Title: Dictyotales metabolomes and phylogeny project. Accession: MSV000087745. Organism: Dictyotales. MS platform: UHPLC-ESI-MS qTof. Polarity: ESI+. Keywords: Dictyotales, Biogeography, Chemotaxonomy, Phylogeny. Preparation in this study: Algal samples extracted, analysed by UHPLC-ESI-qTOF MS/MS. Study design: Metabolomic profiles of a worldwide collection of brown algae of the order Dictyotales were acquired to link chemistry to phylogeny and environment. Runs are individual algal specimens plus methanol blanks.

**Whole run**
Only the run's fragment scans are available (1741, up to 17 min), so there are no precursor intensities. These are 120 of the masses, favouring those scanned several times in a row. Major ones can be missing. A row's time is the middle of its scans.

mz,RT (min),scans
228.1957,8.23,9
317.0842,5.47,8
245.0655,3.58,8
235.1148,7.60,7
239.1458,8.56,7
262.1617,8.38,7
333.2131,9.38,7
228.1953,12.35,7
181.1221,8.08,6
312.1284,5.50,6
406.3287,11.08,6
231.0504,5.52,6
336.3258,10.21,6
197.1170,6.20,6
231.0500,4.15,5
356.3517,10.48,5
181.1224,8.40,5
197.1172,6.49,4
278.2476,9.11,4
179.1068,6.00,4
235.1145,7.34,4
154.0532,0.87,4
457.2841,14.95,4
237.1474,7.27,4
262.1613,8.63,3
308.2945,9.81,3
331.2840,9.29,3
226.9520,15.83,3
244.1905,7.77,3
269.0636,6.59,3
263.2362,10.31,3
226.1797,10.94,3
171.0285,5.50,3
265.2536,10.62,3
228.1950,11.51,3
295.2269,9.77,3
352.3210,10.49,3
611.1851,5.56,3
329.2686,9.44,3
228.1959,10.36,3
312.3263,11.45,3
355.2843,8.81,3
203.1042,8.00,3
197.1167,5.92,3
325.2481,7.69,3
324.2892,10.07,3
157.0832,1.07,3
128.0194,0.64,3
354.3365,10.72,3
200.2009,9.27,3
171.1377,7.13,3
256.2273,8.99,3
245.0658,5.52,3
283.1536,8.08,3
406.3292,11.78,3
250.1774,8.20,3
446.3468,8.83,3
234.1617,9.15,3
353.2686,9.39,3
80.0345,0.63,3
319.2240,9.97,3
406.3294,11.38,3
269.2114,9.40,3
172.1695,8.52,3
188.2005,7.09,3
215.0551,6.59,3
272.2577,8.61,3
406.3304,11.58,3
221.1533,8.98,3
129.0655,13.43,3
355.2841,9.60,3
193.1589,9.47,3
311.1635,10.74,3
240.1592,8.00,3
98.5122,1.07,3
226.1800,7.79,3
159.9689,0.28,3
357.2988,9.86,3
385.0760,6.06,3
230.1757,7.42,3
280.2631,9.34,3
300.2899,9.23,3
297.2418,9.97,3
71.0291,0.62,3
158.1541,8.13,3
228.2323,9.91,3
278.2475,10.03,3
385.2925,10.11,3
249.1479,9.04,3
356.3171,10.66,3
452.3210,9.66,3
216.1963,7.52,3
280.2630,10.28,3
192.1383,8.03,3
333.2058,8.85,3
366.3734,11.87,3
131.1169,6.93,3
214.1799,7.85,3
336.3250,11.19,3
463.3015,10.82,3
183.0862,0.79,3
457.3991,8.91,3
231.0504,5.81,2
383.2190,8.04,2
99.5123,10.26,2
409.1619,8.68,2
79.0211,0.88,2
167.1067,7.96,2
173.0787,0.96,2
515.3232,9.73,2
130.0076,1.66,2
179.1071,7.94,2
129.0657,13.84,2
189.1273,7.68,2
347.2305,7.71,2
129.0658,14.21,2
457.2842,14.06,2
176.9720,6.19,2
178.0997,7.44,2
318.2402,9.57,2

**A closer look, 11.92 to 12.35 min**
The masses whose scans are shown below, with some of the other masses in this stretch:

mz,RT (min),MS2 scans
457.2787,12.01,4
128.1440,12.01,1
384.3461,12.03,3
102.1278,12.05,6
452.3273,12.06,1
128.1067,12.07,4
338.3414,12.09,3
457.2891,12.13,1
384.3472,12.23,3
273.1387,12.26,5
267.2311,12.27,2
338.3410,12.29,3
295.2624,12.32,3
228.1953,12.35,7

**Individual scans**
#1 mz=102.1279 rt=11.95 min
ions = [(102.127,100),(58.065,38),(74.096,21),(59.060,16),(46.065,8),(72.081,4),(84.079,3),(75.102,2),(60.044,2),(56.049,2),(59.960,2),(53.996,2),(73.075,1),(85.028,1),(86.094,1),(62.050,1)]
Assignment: [M+H]+ of C6H15N, probably Triethylamine, CCN(CC)CC. (p = 0.82). Class: Organonitrogen compounds.
Candidates for C6H15N [M+H]+, with the chance of each: Triethylamine, CCN(CC)CC 0.82 | none of these 0.18
Fragment ions: m/z 102.127 precursor | m/z 74.096 C4H12N+ loss of C2H4 | m/z 72.081 C4H10N+ loss of C2H6 | m/z 58.065 C3H8N+ loss of C3H8 | m/z 46.065 C2H8N+ loss of C4H8

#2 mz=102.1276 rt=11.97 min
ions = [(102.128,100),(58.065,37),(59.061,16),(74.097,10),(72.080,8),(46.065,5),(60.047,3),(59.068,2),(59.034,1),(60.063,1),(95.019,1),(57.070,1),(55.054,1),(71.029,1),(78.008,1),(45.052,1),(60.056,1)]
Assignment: [M+H]+ of C6H15N, probably Triethylamine, CCN(CC)CC. (p = 0.82). Class: Organonitrogen compounds.
Candidates for C6H15N [M+H]+, with the chance of each: Triethylamine, CCN(CC)CC 0.82 | none of these 0.18
Fragment ions: m/z 102.128 precursor | m/z 74.097 C4H12N+ loss of C2H4 | m/z 72.080 C4H10N+ loss of C2H6 | m/z 58.065 C3H8N+ loss of C3H8 | m/z 46.065 C2H8N+ loss of C4H8

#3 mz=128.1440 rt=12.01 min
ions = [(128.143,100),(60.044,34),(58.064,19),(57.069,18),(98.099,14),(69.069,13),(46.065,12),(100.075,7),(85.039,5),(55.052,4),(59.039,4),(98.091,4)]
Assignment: Composition C8H18N+; not identified further.

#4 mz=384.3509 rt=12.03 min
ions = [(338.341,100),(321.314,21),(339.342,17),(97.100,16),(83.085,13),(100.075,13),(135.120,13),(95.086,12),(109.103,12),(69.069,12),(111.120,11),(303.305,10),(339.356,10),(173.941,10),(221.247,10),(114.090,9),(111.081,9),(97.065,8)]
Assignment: Small ions: 111.081 C7H11O+, 97.065 C6H9O+, 95.086 C7H11+, 69.069 C5H9+. No formula scored well. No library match.

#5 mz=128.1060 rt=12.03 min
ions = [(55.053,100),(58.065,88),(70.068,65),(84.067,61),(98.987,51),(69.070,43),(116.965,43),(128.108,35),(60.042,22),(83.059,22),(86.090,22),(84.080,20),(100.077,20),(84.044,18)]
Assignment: Composition C7H14NO+; not identified further. A better scan would help confirm this.

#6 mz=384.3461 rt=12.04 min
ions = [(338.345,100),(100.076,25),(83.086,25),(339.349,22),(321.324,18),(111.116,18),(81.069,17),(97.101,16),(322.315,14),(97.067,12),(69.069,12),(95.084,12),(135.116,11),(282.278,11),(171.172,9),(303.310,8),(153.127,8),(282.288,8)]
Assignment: C23H46NO3+; most likely C23H45NO3 as [M+H]+. No structure assigned.

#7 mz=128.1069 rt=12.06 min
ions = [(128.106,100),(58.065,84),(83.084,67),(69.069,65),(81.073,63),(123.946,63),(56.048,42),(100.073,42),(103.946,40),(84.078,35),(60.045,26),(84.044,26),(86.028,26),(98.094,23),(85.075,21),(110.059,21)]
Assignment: Composition C7H14NO+; not identified further.

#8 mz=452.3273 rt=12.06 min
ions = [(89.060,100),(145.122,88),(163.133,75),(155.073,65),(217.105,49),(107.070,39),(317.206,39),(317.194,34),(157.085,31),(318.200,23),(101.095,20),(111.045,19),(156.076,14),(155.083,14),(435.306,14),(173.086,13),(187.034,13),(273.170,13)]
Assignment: Small ions: 163.133 C8H19O3+, 111.045 C6H7O2+, 107.070 C4H11O3+, 89.060 C4H9O2+. No formula scored well. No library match.

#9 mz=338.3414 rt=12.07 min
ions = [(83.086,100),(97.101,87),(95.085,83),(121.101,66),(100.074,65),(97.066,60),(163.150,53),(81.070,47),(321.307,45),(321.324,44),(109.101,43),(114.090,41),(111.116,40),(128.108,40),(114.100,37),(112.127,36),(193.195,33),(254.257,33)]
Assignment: Small ions: 128.108 C7H14NO+, 121.101 C9H13+, 111.116 C8H15+, 109.101 C8H13+, 97.101 C7H13+, 95.085 C7H11+, 83.086 C6H11+, 81.070 C6H9+. Candidate ion formulas, none certain: C22H44NO+ 0.49. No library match.

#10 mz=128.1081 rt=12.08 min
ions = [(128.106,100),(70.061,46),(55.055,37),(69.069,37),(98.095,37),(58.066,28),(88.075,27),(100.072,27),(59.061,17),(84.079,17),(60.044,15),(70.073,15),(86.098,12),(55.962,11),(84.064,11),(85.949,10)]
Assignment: Neutral losses: C2H2O to 86.098. Small ions: 60.044 C2H6NO+, 58.066 C3H8N+, 55.055 C4H7+. No formula scored well. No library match.

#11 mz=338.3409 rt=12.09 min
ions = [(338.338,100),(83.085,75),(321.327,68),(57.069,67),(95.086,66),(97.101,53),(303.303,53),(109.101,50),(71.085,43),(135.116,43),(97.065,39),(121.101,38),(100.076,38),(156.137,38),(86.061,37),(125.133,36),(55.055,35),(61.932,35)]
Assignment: Small ions: 135.116 C10H15+, 125.133 C9H17+, 121.101 C9H13+, 109.101 C8H13+, 100.076 C5H10NO+, 97.101 C7H13+, 97.065 C6H9O+, 95.086 C7H11+, 86.061 C4H8NO+, 83.085 C6H11+, 71.085 C5H11+, 57.069 C4H9+. No formula scored well. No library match.

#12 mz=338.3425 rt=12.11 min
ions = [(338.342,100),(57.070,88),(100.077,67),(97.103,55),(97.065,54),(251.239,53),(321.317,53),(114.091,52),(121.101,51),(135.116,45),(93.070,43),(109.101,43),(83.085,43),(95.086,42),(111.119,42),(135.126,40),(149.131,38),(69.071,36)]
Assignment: Tentative composition C22H44NO+. Possibly formed in the source. (p = 0.87).
Fragment ions: m/z 338.342 precursor | m/z 321.317 C22H41O+ loss of NH3 | m/z 135.116 C10H15+ | m/z 121.101 C9H13+ | m/z 114.091 C6H12NO+ | m/z 109.101 C8H13+ | m/z 97.065 C6H9O+ | m/z 95.086 C7H11+ | m/z 93.070 C7H9+ | m/z 83.085 C6H11+ | m/z 69.071 C5H9+ | m/z 57.070 C4H9+

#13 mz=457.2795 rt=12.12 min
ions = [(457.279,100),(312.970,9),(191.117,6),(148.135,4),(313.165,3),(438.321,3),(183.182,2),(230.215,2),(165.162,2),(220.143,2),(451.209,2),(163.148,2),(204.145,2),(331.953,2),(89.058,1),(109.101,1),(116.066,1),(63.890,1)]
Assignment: Small ions: 163.148 C12H19+, 109.101 C8H13+. No formula scored well. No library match.

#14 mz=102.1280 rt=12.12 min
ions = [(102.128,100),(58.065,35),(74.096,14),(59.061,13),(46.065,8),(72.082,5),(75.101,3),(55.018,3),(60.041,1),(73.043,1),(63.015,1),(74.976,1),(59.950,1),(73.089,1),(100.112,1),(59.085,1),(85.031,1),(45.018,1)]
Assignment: [M+H]+ of C6H15N, probably Triethylamine, CCN(CC)CC. (p = 0.82). Class: Organonitrogen compounds.
Candidates for C6H15N [M+H]+, with the chance of each: Triethylamine, CCN(CC)CC 0.82 | none of these 0.18
Fragment ions: m/z 102.128 precursor | m/z 74.096 C4H12N+ loss of C2H4 | m/z 72.082 C4H10N+ loss of C2H6 | m/z 58.065 C3H8N+ loss of C3H8 | m/z 46.065 C2H8N+ loss of C4H8

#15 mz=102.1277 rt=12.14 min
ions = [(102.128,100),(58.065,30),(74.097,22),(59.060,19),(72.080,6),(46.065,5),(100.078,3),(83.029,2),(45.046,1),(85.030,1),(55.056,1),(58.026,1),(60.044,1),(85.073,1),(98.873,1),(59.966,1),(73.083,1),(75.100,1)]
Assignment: Tentative composition C6H16N+. The call may need more than this one scan. (p = 0.72).
Candidates for C6H15N [M+H]+, with the chance of each: Triethylamine, CCN(CC)CC 0.52 | none of these 0.48
Fragment ions: m/z 102.128 precursor | m/z 74.097 C4H12N+ loss of C2H4 | m/z 58.065 C3H8N+ loss of C3H8 | m/z 46.065 C2H8N+ loss of C4H8

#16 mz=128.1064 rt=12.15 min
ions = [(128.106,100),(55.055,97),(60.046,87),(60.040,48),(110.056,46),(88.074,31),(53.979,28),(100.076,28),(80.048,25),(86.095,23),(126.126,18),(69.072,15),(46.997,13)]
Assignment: Composition C7H14NO+; not identified further.

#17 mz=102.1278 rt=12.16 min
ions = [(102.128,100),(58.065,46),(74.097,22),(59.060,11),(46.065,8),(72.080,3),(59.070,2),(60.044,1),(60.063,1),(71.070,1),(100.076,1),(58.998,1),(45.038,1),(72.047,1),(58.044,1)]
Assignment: [M+H]+ of C6H15N, probably Triethylamine, CCN(CC)CC. (p = 0.82).
Candidates for C6H15N [M+H]+, with the chance of each: Triethylamine, CCN(CC)CC 0.82 | none of these 0.18
Fragment ions: m/z 102.128 precursor | m/z 74.097 C4H12N+ loss of C2H4 | m/z 72.080 C4H10N+ loss of C2H6 | m/z 58.065 C3H8N+ loss of C3H8 | m/z 46.065 C2H8N+ loss of C4H8

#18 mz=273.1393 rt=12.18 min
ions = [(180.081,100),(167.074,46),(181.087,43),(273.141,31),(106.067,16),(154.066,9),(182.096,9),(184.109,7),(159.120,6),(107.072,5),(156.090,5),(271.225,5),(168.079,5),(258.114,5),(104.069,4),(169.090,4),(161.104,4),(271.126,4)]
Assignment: Tentative composition C19H17N2+. A better scan would help confirm this.

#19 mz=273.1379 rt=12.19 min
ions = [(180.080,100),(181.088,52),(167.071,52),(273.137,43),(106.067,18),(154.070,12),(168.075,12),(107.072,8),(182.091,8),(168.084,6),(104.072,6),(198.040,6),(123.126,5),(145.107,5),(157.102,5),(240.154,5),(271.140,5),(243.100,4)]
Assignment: C19H17N2+; most likely C19H16N2 as [M+H]+. No structure assigned. A better scan would help confirm this. (p = 0.74).
Fragment ions: m/z 273.137 precursor | m/z 181.088 C13H11N+• | m/z 180.080 C13H10N+ loss of C6H7N | m/z 157.102 C12H13+

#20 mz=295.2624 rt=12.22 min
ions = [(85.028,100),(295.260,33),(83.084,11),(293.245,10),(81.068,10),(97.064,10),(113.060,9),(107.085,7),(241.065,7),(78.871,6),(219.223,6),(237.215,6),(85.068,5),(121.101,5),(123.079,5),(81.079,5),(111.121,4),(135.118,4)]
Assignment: C19H35O2+; most likely C19H34O2 as [M+H]+. No structure assigned. (p = 0.75).
Candidates for C19H34O2 [M+H]+, with the chance of each: 6-methyl-2-tridecyl-2,3-dihydropyran-4-one, CCCCCCCCCCCCCC1CC(=O)C=C(C)O1 0.09 | Sterculic acid, CCCCCCCCC1=C(CCCCCCCC(=O)O)C1 0.06 | none of these 0.85
Fragment ions: m/z 295.260 precursor | m/z 121.101 C9H13+ | m/z 113.060 C6H9O2+ | m/z 107.085 C8H11+ | m/z 97.064 C6H9O+ | m/z 85.028 C4H5O2+

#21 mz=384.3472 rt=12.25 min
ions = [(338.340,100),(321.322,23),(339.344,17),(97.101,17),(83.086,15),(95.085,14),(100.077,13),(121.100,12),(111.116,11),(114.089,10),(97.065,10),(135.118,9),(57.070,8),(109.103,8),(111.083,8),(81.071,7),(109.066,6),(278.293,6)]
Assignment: C23H46NO3+; most likely C23H45NO3 as [M+H]+. No structure assigned. (p = 0.82).
Fragment ions: m/z 338.340 C22H44NO+ loss of CH2O2 | m/z 135.118 C10H15+ | m/z 97.101 C7H13+ | m/z 97.065 C6H9O+ | m/z 95.085 C7H11+ | m/z 83.086 C6H11+ | m/z 57.070 C4H9+

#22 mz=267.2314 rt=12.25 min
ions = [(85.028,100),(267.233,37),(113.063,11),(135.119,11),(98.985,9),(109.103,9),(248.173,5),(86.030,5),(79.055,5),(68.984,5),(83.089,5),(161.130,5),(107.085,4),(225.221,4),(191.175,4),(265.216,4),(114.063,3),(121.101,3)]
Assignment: Tentative composition C17H31O2+. A better scan would help confirm this. (p = 0.87).
Candidates for C17H30O2 [M+H]+, with the chance of each: Hydroprene, CCOC(=O)C=C(C)C=CCC(C)CCCC(C)C 0.38 | none of these 0.62
Fragment ions: m/z 267.233 precursor | m/z 107.085 C8H11+ | m/z 85.028 C4H5O2+ | m/z 79.055 C6H7+

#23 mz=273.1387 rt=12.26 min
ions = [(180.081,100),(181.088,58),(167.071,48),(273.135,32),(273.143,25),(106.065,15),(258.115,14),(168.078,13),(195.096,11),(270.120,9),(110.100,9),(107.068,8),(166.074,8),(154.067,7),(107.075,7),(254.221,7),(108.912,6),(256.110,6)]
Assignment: C19H17N2+; most likely C19H16N2 as [M+H]+. No structure assigned. A better scan would help confirm this. (p = 0.77).
Fragment ions: m/z 258.115 C18H14N2+• | m/z 181.088 C13H11N+• | m/z 180.081 C13H10N+ loss of C6H7N | m/z 106.065 C7H8N+

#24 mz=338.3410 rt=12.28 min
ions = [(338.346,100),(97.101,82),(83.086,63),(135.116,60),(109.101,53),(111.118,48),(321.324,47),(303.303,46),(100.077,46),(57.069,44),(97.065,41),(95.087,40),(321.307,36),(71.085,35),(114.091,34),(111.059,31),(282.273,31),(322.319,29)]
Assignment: Neutral losses: H2O + NH3 to 303.303. Candidate ion formulas, none certain: C22H44NO+ 0.55. Top candidate: [M+H]+ of C22H43NO. Under C22H44NO+: assigned ions: 303.303 C22H39+, 135.116 C10H15+, 114.091 C6H12NO+, 109.101 C8H13+, 97.101 C7H13+, 97.065 C6H9O+, 83.086 C6H11+, 71.085 C5H11+, 57.069 C4H9+. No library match.

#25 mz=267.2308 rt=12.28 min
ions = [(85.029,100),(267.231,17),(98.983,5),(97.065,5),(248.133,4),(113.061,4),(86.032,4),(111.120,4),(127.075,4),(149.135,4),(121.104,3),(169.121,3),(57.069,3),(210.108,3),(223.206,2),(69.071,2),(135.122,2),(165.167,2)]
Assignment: Candidate ion formulas, none certain: C17H31O2+ 0.52. Under C17H31O2+: assigned ions: 97.065 C6H9O+, 85.029 C4H5O2+. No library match.

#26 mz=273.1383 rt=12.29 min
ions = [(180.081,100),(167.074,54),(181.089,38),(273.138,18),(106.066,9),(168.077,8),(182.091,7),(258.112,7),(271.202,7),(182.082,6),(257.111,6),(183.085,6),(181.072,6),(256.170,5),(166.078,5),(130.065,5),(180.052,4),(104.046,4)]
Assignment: Tentative composition C19H17N2+. (p = 0.66).
Candidates for C19H16N2 [M+H]+, with the chance of each: N-methyl-N-phenylcarbazol-9-amine, CN(c1ccccc1)n1c2ccccc2c2ccccc21 0.44 | none of these 0.56
Fragment ions: m/z 273.138 precursor | m/z 181.089 C13H11N+• | m/z 180.081 C13H10N+ loss of C6H7N | m/z 167.074 C12H9N+• | m/z 130.065 C9H8N+

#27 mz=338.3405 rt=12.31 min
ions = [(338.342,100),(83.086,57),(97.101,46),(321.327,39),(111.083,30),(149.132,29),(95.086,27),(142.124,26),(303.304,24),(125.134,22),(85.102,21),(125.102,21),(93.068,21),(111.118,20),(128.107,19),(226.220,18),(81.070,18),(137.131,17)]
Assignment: Composition C22H44NO+; not identified further. Possibly formed in the source.

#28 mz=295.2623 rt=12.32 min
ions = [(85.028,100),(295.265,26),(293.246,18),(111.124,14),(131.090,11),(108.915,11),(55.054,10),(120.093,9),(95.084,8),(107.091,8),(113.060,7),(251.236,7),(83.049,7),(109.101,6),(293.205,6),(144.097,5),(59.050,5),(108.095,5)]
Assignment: Composition C19H35O2+; not identified further. (p = 0.95).
Fragment ions: m/z 295.265 precursor | m/z 251.236 C17H31O+ loss of C2H4O | m/z 113.060 C6H9O2+ | m/z 109.101 C8H13+ | m/z 85.028 C4H5O2+ | m/z 83.049 C5H7O+ | m/z 59.050 C3H7O+ | m/z 55.054 C4H7+

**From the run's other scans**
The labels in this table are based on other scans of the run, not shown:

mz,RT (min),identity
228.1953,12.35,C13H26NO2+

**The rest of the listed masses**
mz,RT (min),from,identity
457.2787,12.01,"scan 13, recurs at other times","unassigned (perhaps background, or a peak's tail)"
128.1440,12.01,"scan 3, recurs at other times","probably C8H18N+ (perhaps background, or a peak's tail)"
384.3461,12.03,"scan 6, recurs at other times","probably C23H45NO3 [M+H]+ (perhaps background, or a peak's tail)"
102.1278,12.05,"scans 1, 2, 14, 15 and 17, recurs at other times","likely Triethylamine, C6H15N [M+H]+, usually a lab contaminant (perhaps background, or a peak's tail)"
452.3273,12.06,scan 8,unassigned
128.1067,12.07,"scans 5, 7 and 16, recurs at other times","probably C7H14NO+ (perhaps background, or a peak's tail)"
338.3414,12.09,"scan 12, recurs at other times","tentatively C22H44NO+ (perhaps background, or a peak's tail)"
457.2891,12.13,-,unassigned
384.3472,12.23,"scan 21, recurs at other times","probably C23H45NO3 [M+H]+ (perhaps background, or a peak's tail)"
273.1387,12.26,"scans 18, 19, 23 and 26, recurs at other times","probably C19H16N2 [M+H]+ (perhaps background, or a peak's tail)"
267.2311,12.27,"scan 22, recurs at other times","tentatively C17H31O2+ (perhaps background, or a peak's tail)"
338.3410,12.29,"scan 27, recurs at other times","probably C22H44NO+ (perhaps background, or a peak's tail)"
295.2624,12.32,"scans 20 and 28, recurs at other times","probably C19H34O2 [M+H]+ (perhaps background, or a peak's tail)"